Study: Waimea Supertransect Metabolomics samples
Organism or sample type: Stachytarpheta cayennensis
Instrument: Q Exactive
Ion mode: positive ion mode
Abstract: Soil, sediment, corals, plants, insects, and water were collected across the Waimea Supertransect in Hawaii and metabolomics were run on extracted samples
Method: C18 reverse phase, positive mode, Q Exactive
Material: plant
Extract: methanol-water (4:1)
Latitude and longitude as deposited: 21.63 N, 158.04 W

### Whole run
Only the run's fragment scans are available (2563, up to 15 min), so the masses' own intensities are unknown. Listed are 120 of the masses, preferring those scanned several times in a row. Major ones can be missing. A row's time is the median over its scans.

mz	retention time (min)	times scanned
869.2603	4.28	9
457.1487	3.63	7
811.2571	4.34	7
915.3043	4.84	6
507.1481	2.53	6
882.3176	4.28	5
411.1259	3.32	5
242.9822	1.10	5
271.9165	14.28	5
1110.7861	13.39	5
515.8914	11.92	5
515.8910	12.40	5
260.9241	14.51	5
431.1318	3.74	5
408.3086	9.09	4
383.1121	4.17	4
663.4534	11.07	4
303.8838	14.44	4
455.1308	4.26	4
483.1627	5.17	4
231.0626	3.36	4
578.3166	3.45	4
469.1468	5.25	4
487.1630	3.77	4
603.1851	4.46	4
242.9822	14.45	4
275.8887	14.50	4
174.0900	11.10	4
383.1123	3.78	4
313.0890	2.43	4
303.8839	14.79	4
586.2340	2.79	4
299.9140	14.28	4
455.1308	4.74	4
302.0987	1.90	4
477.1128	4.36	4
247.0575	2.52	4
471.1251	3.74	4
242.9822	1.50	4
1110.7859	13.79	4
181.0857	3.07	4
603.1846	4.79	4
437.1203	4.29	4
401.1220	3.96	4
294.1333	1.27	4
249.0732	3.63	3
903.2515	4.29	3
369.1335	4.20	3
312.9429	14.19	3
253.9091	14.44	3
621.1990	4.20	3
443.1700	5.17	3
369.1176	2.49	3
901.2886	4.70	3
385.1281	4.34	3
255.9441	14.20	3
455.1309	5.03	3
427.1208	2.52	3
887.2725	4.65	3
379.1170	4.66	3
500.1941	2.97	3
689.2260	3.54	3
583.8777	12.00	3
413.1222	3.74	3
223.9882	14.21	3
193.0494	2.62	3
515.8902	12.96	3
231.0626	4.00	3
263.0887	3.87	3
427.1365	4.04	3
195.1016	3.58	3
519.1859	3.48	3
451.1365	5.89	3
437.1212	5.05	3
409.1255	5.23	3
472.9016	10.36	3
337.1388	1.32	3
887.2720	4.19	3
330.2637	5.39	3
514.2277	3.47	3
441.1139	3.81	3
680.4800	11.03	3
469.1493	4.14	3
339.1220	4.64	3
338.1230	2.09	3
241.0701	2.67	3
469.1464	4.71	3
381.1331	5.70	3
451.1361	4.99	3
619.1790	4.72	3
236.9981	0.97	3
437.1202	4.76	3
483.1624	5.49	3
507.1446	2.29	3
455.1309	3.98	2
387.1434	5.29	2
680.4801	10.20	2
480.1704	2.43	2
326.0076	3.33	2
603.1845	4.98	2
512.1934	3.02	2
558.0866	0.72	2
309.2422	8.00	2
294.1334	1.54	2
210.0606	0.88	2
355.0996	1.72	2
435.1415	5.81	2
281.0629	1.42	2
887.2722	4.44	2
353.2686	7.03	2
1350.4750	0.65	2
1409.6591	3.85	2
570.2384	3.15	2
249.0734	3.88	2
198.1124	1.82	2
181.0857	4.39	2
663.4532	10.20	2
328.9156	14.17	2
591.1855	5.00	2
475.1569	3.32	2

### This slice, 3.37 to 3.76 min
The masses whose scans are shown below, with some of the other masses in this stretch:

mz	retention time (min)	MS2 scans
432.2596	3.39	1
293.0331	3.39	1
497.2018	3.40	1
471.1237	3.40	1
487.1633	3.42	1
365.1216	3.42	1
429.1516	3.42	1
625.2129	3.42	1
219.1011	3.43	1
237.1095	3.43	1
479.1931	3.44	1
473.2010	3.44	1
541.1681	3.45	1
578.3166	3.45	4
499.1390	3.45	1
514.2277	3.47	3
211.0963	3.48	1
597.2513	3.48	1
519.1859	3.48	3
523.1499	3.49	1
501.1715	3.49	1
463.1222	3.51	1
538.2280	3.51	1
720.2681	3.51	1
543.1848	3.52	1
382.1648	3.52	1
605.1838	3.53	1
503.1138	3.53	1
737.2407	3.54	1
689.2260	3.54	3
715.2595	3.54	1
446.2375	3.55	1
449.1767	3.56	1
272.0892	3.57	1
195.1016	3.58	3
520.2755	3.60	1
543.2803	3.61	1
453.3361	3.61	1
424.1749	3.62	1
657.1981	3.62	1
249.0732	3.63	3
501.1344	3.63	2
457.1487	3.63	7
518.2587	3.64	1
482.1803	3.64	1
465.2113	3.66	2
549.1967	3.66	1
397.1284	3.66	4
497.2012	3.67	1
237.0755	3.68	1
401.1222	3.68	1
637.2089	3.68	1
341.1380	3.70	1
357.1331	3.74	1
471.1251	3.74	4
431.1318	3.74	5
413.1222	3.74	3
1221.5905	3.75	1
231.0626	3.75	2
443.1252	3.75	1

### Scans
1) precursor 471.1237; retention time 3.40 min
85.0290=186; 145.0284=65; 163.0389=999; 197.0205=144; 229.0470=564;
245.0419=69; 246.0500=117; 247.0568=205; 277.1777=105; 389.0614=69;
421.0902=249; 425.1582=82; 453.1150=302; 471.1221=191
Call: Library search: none. No confident formula. Losses from the precursor: H2O to 453.1150. By mass alone: 85.0290 C4H5O2+.

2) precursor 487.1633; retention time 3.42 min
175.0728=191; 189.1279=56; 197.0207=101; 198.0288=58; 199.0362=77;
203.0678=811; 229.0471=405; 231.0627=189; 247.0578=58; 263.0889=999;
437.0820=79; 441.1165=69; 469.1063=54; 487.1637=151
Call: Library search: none. Ranked ion formulas (unconfirmed): C16H32NaO15+, score 0.23.

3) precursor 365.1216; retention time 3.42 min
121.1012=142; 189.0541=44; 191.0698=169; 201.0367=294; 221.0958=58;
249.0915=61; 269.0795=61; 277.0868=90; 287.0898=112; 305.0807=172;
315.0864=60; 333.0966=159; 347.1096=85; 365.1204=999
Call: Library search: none. No confident formula. Losses from the precursor: CH4O to 333.0966. By mass alone: 121.1012 C9H13+.

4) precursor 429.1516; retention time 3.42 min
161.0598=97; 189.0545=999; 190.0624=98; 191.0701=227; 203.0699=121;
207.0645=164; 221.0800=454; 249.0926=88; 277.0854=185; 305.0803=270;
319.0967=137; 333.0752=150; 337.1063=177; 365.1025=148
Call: Tentative composition C21H26NaO8+. Estimated probability 0.53.
Peaks: 337.1063: C18H18NaO5+ (C3H8O3 lost); 319.0967: C20H15O4+; 305.0803: C19H13O4+; 277.0854: C18H13O3+; 203.0699: C12H11O3+; 191.0701: C11H11O3+; 189.0545: C11H9O3+; 161.0598: C10H9O2+

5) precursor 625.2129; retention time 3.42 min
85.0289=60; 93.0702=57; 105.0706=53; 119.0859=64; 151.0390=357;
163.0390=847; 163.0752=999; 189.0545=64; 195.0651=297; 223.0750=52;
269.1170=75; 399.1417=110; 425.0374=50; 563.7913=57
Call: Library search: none. No confident formula. By mass alone: 119.0859 C9H11+, 105.0706 C8H9+, 93.0702 C7H9+, 85.0289 C4H5O2+.

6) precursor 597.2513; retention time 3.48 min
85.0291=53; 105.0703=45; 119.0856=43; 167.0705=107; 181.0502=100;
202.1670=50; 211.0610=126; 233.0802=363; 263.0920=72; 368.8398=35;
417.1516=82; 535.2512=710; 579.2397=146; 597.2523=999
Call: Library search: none. No confident formula. By mass alone: 119.0856 C9H11+, 105.0703 C8H9+, 85.0291 C4H5O2+.

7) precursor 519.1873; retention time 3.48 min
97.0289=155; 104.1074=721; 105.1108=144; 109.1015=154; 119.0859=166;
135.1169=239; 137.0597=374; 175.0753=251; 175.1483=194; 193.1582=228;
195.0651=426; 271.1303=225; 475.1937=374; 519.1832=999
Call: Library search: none. Ranked ion formulas (unconfirmed): C27H27N4O7+, score 0.10. By mass alone: 135.1169 C10H15+, 119.0859 C9H11+, 109.1015 C8H13+, 104.1074 C5H14NO+, 97.0289 C5H5O2+. Possible markers: 104.1074 (choline).

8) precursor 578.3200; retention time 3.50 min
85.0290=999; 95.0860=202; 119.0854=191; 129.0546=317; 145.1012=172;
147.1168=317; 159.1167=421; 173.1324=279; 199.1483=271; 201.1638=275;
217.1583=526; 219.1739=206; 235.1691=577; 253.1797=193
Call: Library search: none. No confident formula. By mass alone: 173.1324 C13H17+, 159.1167 C12H15+, 147.1168 C11H15+, 145.1012 C11H13+, 129.0546 C6H9O3+, 119.0854 C9H11+, 95.0860 C7H11+, 85.0290 C4H5O2+.

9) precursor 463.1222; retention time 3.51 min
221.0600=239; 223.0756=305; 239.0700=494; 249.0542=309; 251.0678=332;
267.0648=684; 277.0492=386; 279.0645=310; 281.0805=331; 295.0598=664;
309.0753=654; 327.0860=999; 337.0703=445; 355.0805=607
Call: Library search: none. Ranked ion formulas (unconfirmed): C16H24N4O10P+, score 0.25.

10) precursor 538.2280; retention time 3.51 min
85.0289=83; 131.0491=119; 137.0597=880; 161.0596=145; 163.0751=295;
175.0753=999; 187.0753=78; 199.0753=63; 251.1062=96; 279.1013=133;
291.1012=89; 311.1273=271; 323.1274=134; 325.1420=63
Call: [M+NH4]+ of C26H32O11; a weak lead is COc1cc(C2Oc3c(OC)cc(C=CCO)cc3C2COC2OC(CO)C(O)C(O)C2O)ccc1O or something close to it. Estimated probability 0.52. Class: 2-arylbenzofuran flavonoids.
Peaks: 311.1273: C19H19O4+; 291.1012: C19H15O3+; 279.1013: C18H15O3+; 251.1062: C17H15O2+; 199.0753: C13H11O2+; 187.0753: C12H11O2+; 175.0753: C11H11O2+; 163.0751: C10H11O2+; 161.0596: C10H9O2+; 137.0597: C8H9O2+; 131.0491: C9H7O+; 85.0289: C4H5O2+

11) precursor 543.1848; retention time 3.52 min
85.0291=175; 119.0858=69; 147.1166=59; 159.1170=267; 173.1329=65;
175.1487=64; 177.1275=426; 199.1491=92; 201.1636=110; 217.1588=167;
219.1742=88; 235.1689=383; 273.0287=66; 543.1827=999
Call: Comes out with scan 10, and the two masses fit one molecule, C26H32O11, as [M+NH4]+ there and [M+Na]+ here. From this scan alone: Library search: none. No confident formula. By mass alone: 173.1329 C13H17+, 159.1170 C12H15+, 147.1166 C11H15+, 119.0858 C9H11+, 85.0291 C4H5O2+.

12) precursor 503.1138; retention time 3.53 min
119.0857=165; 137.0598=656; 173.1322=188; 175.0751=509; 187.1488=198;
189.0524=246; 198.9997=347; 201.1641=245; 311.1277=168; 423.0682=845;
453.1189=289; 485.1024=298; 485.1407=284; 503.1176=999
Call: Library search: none. No confident formula. By mass alone: 173.1322 C13H17+, 119.0857 C9H11+.

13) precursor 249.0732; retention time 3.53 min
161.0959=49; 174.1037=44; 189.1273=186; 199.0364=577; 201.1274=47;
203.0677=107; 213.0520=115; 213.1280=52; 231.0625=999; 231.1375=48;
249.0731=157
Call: [M+Na]+ of C11H14O5; best candidate, uncertain: Genipin, COC(=O)C1=COC(O)C2C(CO)=CCC12. Estimated probability 0.59.
Structure candidates for C11H14O5 [M+Na]+, most likely first: 0.59 Genipin, COC(=O)C1=COC(O)C2C(CO)=CCC12; 0.05 COC(=O)C1=C2CCC(C)=C2C(O)OC1O; 0.36 other
Peaks: 249.0731: C11H14NaO5+ (precursor); 231.0625: C11H12NaO4+ (H2O lost); 203.0677: C10H12NaO3+ (CH2O2 lost)

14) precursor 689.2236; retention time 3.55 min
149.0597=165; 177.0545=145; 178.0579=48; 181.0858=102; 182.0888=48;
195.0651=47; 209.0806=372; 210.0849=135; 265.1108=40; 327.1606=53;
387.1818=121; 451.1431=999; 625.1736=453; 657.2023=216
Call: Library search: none. No confident formula.

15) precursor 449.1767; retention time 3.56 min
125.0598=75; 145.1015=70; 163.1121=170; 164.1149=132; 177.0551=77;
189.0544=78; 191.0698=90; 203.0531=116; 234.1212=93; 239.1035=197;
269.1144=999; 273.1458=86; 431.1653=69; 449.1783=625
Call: Likely formula C21H30O9 ([M+Na]+, ion C21H30NaO9+). This scan alone may not settle the call. Estimated probability 0.80.
Peaks: 449.1783: C21H30NaO9+ (precursor); 273.1458: C15H22NaO3+; 269.1144: C15H18NaO3+; 203.0531: C6H12NaO6+; 191.0698: C11H11O3+; 189.0544: C11H9O3+; 177.0551: C10H9O3+; 163.1121: C11H15O+; 145.1015: C11H13+; 125.0598: C7H9O2+

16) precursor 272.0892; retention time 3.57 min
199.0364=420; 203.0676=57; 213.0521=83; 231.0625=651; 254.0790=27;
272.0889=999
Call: Tentative composition C13H15NNaO4+. Another ion of the same compound would help confirm this. Estimated probability 0.88.
Peaks: 272.0889: C13H15NNaO4+ (precursor); 254.0790: C13H13NNaO3+ (H2O lost); 231.0625: C11H12NaO4+ (C2H3N lost); 213.0521: C11H10NaO3+ (C2H5NO lost); 203.0676: C10H12NaO3+ (C3H3NO lost); 199.0364: C10H8NaO3+ (C3H7NO lost)

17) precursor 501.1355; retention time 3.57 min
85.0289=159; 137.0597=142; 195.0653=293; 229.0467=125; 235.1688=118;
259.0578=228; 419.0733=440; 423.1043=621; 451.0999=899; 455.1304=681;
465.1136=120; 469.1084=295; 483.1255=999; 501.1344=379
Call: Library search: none. No confident formula. Losses from the precursor: H2O to 483.1255, CH2O2 to 455.1304. By mass alone: 85.0289 C4H5O2+.

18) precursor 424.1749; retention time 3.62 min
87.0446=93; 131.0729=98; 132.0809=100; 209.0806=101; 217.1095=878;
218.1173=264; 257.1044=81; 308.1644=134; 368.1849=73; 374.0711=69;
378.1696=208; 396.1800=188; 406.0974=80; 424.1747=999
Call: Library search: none. No confident formula. Losses from the precursor: CO to 396.1800, CH2O2 to 378.1696. By mass alone: 132.0809 C9H10N+, 87.0446 C4H7O2+.

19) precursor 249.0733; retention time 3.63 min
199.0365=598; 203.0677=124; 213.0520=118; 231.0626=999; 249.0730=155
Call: [M+Na]+ of C11H14O5; best candidate, uncertain: Genipin, COC(=O)C1=COC(O)C2C(CO)=CCC12. Estimated probability 0.58. Class: Prenol lipids.
Structure candidates for C11H14O5 [M+Na]+, most likely first: 0.58 Genipin, COC(=O)C1=COC(O)C2C(CO)=CCC12; 0.07 COC(=O)C1=C2CCC(C)=C2C(O)OC1O; 0.35 other
Peaks: 249.0730: C11H14NaO5+ (precursor); 231.0626: C11H12NaO4+ (H2O lost); 203.0677: C10H12NaO3+ (CH2O2 lost)

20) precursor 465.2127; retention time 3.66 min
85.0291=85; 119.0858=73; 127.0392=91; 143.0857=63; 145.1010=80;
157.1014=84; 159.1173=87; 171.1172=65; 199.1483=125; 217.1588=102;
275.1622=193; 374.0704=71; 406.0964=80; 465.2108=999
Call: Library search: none. No confident formula. By mass alone: 171.1172 C13H15+, 159.1173 C12H15+, 157.1014 C12H13+, 145.1010 C11H13+, 143.0857 C11H11+, 127.0392 C6H7O3+, 119.0858 C9H11+, 85.0291 C4H5O2+.

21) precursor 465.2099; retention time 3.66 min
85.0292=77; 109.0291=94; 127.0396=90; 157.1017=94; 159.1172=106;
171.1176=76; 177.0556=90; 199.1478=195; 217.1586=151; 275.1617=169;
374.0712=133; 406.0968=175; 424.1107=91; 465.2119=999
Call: Tentative composition C22H34NaO9+. This scan alone may not settle the call. Estimated probability 0.61.
Peaks: 465.2119: C22H34NaO9+ (precursor); 275.1617: C15H24NaO3+; 217.1586: C15H21O+; 199.1478: C15H19+; 177.0556: C10H9O3+; 171.1176: C13H15+; 159.1172: C12H15+; 157.1017: C12H13+; 127.0396: C6H7O3+; 109.0291: C6H5O2+; 85.0292: C4H5O2+

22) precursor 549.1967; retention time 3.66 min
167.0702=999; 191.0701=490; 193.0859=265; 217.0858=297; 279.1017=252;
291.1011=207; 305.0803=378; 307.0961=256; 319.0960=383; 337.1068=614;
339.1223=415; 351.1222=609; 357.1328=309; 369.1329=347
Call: [M+H]+ of C27H32O12; a weak lead is COc1cc(C2Oc3c(OC)cc(C=CC=O)cc3C2COC2OC(CO)C(O)C(O)C2O)cc(OC)c1O or something close to it. Estimated probability 0.51. Class: 2-arylbenzofuran flavonoids.
Structure candidates for C27H32O12 [M+H]+, most likely first: 0.29 COc1cc(C2Oc3c(OC)cc(C=CC=O)cc3C2COC2OC(CO)C(O)C(O)C2O)cc(OC)c1O; 0.71 other
Peaks: 369.1329: C21H21O6+; 357.1328: C20H21O6+; 351.1222: C21H19O5+; 339.1223: C20H19O5+; 337.1068: C20H17O5+; 307.0961: C19H15O4+; 291.1011: C19H15O3+; 279.1017: C18H15O3+; 217.0858: C13H13O3+; 193.0859: C11H13O3+; 191.0701: C11H11O3+; 167.0702: C9H11O3+

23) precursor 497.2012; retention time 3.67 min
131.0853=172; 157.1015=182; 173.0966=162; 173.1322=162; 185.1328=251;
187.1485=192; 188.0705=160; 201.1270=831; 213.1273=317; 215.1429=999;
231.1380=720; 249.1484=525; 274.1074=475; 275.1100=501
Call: Likely formula C24H32O11 ([M+H]+, ion C24H33O11+). Estimated probability 0.74.
Peaks: 249.1484: C15H21O3+; 231.1380: C15H19O2+; 215.1429: C15H19O+; 213.1273: C15H17O+; 201.1270: C14H17O+; 187.1485: C14H19+; 185.1328: C14H17+; 173.1322: C13H17+; 173.0966: C12H13O+; 157.1015: C12H13+; 131.0853: C10H11+

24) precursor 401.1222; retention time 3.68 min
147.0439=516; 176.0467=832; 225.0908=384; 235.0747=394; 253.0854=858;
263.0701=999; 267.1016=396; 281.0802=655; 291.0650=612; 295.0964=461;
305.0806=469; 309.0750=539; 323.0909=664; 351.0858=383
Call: Reads as calcium adduct ion (CaC15H25N2O8+). Estimated probability 0.72.

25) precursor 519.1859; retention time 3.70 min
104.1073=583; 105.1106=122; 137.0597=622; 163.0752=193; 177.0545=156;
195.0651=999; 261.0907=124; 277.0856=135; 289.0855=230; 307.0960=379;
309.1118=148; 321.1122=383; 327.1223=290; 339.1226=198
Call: Tentative composition C26H31O11+. Estimated probability 0.78.
Peaks: 339.1226: C20H19O5+; 327.1223: C19H19O5+; 321.1122: C20H17O4+; 309.1118: C19H17O4+; 307.0960: C19H15O4+; 277.0856: C18H13O3+; 261.0907: C18H13O2+; 195.0651: C10H11O4+; 177.0545: C10H9O3+; 163.0752: C10H11O2+; 137.0597: C8H9O2+

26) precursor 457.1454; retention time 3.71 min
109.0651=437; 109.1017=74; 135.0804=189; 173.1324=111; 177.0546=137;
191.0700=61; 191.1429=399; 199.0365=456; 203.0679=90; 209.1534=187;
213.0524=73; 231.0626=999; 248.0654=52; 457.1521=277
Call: Likely formula C22H26O9 ([M+Na]+, ion C22H26NaO9+). This scan alone may not settle the call. Estimated probability 0.78.
Structure candidates for C22H26O9 [M+Na]+, most likely first: 0.10 COc1cc(C(=O)C(CO)Oc2c(OC)cc(C=CCO)cc2OC)cc(OC)c1O (in silico); 0.04 COc1cc(C(O)C(CO)Oc2c(OC)cc(C=CCO)cc2OC)cc2c1OCO2 (in silico); 0.86 other
Peaks: 457.1521: C22H26NaO9+ (precursor); 231.0626: C11H12NaO4+; 213.0524: C11H10NaO3+; 209.1534: C13H21O2+; 203.0679: C10H12NaO3+; 199.0365: C10H8NaO3+; 191.1429: C13H19O+; 191.0700: C11H11O3+; 177.0546: C10H9O3+; 173.1324: C13H17+; 135.0804: C9H11O+; 109.1017: C8H13+; 109.0651: C7H9O+

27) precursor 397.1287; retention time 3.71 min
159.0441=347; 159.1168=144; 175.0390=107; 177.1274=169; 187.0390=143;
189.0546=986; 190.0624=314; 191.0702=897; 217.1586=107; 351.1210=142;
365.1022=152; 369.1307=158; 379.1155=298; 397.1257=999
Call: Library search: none. Ranked ion formulas (unconfirmed): C22H21O7+, score 0.75. Assuming C22H21O7+: assigned ions: 365.1022 C21H17O6+, 191.0702 C11H11O3+, 189.0546 C11H9O3+, 187.0390 C11H7O3+, 175.0390 C10H7O3+, 159.1168 C12H15+, 159.0441 C10H7O2+. Losses from the precursor: CH4O to 365.1022.

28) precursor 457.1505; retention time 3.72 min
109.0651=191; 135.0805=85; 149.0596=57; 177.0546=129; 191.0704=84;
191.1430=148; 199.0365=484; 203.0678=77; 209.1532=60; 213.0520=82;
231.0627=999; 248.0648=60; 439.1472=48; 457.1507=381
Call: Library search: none. No confident formula. By mass alone: 135.0805 C9H11O+, 109.0651 C7H9O+.

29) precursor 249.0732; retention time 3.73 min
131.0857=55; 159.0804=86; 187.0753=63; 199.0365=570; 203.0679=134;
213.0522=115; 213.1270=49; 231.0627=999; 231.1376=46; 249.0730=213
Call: [M+Na]+ of C11H14O5; best candidate, uncertain: Genipin, COC(=O)C1=COC(O)C2C(CO)=CCC12. Estimated probability 0.57. Class: Prenol lipids.
Structure candidates for C11H14O5 [M+Na]+, most likely first: 0.57 Genipin, COC(=O)C1=COC(O)C2C(CO)=CCC12; 0.07 COC(=O)C1=C2CCC(C)=C2C(O)OC1O; 0.36 other
Peaks: 249.0730: C11H14NaO5+ (precursor); 231.0627: C11H12NaO4+ (H2O lost); 203.0679: C10H12NaO3+ (CH2O2 lost); 131.0857: C10H11+

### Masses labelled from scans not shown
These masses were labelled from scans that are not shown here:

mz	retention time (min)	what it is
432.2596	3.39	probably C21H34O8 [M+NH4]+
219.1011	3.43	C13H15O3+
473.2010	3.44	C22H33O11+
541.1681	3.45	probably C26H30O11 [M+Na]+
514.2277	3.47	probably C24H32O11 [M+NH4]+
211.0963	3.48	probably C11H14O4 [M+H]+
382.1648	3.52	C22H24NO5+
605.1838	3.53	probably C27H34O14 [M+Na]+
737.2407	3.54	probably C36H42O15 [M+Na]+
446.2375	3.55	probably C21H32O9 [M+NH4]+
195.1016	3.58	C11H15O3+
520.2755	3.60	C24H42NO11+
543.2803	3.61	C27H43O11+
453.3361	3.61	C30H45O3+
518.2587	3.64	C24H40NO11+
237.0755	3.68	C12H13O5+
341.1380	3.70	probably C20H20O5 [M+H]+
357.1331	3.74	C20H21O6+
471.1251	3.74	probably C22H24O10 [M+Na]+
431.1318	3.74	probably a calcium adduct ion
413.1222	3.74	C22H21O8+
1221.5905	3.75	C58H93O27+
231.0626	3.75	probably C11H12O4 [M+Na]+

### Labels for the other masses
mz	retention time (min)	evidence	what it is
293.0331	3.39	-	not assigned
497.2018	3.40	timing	probably [M+H]+ of the molecule that gives 514.2277 (C24H32O11)
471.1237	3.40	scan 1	not assigned
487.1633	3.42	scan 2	not assigned
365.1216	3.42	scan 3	not assigned
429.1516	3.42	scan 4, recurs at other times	tentatively C21H26NaO8+ (perhaps background, or a peak's tail)
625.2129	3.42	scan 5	not assigned
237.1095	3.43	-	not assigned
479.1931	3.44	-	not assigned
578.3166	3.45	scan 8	not assigned
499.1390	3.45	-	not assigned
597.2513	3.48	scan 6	not assigned
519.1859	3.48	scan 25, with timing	probably [M+H]+ of the molecule that gives 541.1681 (C26H30O11)
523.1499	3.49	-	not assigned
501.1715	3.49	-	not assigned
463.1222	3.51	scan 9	not assigned
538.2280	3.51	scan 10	tentatively COc1cc(C2Oc3c(OC)cc(C=CCO)cc3C2COC2OC(CO)C(O)C(O)C2O)ccc1O or an isomer, C26H32O11 [M+NH4]+
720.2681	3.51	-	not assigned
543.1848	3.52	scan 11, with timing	probably [M+Na]+ of the molecule that gives 538.2280 (C26H32O11)
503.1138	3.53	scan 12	not assigned
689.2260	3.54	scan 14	not assigned
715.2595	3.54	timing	probably [M+H]+ of the molecule that gives 737.2407 (C36H42O15)
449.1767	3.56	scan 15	probably C21H30O9 [M+Na]+
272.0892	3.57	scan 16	tentatively C13H15NNaO4+
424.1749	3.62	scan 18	not assigned
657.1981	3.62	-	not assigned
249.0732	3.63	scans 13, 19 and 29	tentatively Genipin, C11H14O5 [M+Na]+
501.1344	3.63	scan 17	not assigned
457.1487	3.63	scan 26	probably C22H26O9 [M+Na]+
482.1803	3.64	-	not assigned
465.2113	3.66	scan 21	tentatively C22H34NaO9+
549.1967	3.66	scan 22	tentatively COc1cc(C2Oc3c(OC)cc(C=CC=O)cc3C2COC2OC(CO)C(O)C(O)C2O)cc(OC)c1O or an isomer, C27H32O12 [M+H]+
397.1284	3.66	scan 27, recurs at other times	not assigned (perhaps background, or a peak's tail)
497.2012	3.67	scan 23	probably C24H32O11 [M+H]+
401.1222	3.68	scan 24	probably a calcium adduct ion
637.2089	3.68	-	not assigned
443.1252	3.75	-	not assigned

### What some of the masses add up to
- At 3.45 min, 2 masses probably come from one molecule, C26H30O11: 541.1681 [M+Na]+ and 519.1859 [M+H]+.
- At 3.47 min, 2 masses probably come from one molecule, C24H32O11: 514.2277 [M+NH4]+ and 497.2018 [M+H]+.
- At 3.51 min, 2 masses probably come from one molecule, tentatively COc1cc(C2Oc3c(OC)cc(C=CCO)cc3C2COC2OC(CO)C(O)C(O)C2O)ccc1O or an isomer (C26H32O11): 538.2280 [M+NH4]+ and 543.1848 [M+Na]+.
- At 3.54 min, 2 masses probably come from one molecule, C36H42O15: 737.2407 [M+Na]+ and 715.2595 [M+H]+.